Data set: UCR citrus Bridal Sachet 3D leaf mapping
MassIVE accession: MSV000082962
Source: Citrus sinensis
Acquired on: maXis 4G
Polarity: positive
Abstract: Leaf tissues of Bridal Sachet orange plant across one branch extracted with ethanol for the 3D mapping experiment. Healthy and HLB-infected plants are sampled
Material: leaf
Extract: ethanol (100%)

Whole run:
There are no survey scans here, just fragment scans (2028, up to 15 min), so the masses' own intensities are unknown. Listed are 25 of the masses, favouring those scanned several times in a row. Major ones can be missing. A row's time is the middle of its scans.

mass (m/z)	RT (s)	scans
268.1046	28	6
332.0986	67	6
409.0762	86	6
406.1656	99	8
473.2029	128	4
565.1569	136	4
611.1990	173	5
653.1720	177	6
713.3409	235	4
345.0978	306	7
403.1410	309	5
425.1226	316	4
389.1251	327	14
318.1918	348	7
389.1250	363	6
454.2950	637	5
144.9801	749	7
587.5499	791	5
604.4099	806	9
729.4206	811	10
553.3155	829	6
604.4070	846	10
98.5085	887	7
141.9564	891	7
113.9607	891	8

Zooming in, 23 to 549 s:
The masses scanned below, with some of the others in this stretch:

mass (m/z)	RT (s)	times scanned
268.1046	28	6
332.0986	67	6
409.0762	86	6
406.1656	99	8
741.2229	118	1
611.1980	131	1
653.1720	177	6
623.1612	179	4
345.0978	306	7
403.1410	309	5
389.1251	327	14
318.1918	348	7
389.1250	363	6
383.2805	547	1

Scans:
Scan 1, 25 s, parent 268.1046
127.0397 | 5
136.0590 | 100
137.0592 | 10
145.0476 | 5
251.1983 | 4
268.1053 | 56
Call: C10H14N5O4+; most likely C10H13N5O4 as [M+H]+. No structure assigned. Estimated probability 0.90. Likely class: Purine nucleosides.
Fragment ions:
  m/z 127.0397 C6H7O3+
  m/z 136.0590 C4H10NO4+
  m/z 268.1053 precursor
Candidates for C10H13N5O4 [M+H]+, with the chance of each:
  Adenosine, Nc1ncnc2c1ncn2C1OC(CO)C(O)C1O: 0.11
  something else: 0.89

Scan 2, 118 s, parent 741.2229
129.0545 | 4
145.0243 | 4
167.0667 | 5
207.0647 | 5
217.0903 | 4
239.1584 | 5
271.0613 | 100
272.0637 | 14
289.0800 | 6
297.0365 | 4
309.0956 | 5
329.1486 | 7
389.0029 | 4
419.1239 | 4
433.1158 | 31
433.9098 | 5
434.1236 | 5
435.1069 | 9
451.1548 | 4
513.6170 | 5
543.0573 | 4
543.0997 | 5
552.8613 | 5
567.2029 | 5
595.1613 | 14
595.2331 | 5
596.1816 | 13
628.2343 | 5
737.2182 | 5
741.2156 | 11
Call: C33H41O19+; most likely C33H40O19 as [M+H]+. No structure assigned. Estimated probability 0.96.
Fragment ions:
  m/z 129.0545 C6H9O3+
  m/z 207.0647 C11H11O4+
  m/z 271.0613 C15H11O5+
  m/z 297.0365 C16H9O6+
  m/z 309.0956 C15H17O7+
  m/z 433.1158 C14H25O15+
  m/z 451.1548 C22H27O10+
  m/z 543.0573 C21H19O17+
  m/z 543.0997 C22H23O16+
  m/z 567.2029 C27H35O13+
  m/z 595.1613 C27H31O15+
  m/z 595.2331 C29H39O13+
  m/z 741.2156 precursor

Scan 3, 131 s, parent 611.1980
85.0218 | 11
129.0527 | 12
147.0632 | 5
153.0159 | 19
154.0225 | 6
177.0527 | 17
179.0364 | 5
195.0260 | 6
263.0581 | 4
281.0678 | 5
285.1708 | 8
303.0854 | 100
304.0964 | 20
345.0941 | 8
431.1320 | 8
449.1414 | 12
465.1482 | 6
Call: Level 3: C28H34O15 | [M+H]+ | Neohesperidin or isomer | COc1ccc(C2CC(=O)c3c(O)cc(OC4OC(CO)C(O)C(O)C4OC4OC(C)C(O)C(O)C4O)cc3O2)cc1O The spectrum does not separate it from 7-[(2-O-alpha-L-Rhamnopyranosyl-beta-D-glucopyranosyl)oxy]-4',5-dihydroxy-3'-methoxyflavanone (COc1cc(C2CC(=O)c3c(O)cc(OC4OC(CO)C(O)C(O)C4OC4OC(C)C(O)C(O)C4O)cc3O2)ccc1O). Class: Phenylpropanoids and polyketides > Flavonoids.
Fragment ions:
  m/z 129.0527 C6H9O3+
  m/z 177.0527 C10H9O3+
  m/z 263.0581 C6H15O11+
  m/z 303.0854 C16H15O6+
  m/z 345.0941 C18H17O7+
  m/z 431.1320 C22H23O9+

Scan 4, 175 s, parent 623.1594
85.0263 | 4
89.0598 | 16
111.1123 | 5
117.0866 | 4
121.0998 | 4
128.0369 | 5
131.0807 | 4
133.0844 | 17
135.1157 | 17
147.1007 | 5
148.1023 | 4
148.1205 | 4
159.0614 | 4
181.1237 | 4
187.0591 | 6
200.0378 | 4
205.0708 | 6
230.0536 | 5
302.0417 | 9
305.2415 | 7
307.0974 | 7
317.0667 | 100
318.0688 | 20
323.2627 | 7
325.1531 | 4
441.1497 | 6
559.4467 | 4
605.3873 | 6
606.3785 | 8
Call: The ion is C28H31O16+. Estimated probability 0.92.
Fragment ions:
  m/z 89.0598 C4H9O2+
  m/z 121.0998 C9H13+
  m/z 133.0844 C6H13O3+
  m/z 135.1157 C10H15+
  m/z 147.1007 C7H15O3+
  m/z 187.0591 C8H11O5+
  m/z 205.0708 C8H13O6+
  m/z 307.0974 C19H15O4+
  m/z 317.0667 C16H13O7+
  m/z 441.1497 C24H25O8+

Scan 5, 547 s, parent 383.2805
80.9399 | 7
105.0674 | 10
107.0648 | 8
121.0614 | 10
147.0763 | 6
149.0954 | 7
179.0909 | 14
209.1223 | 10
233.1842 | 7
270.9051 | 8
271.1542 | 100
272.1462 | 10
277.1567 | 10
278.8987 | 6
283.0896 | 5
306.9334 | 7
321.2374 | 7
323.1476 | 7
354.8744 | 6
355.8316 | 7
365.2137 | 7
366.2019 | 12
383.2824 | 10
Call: The ion is C22H39O5+. Another ion of the same compound would help confirm this. Estimated probability 0.96.
Fragment ions:
  m/z 149.0954 C10H13O+
  m/z 179.0909 C7H15O5+
  m/z 271.1542 C14H23O5+

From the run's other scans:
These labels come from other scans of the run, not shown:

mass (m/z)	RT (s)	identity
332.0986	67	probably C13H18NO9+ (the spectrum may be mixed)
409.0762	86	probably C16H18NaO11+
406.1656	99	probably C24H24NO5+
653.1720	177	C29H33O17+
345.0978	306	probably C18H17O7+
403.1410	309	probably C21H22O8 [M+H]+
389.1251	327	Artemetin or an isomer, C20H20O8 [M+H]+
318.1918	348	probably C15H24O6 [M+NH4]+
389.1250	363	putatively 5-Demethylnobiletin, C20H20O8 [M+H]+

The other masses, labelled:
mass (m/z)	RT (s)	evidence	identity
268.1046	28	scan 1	probably C10H13N5O4 [M+H]+
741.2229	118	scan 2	probably C33H40O19 [M+H]+
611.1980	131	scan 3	tentatively Neohesperidin or an isomer, C28H34O15 [M+H]+
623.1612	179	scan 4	C28H31O16+
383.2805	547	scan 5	probably C22H39O5+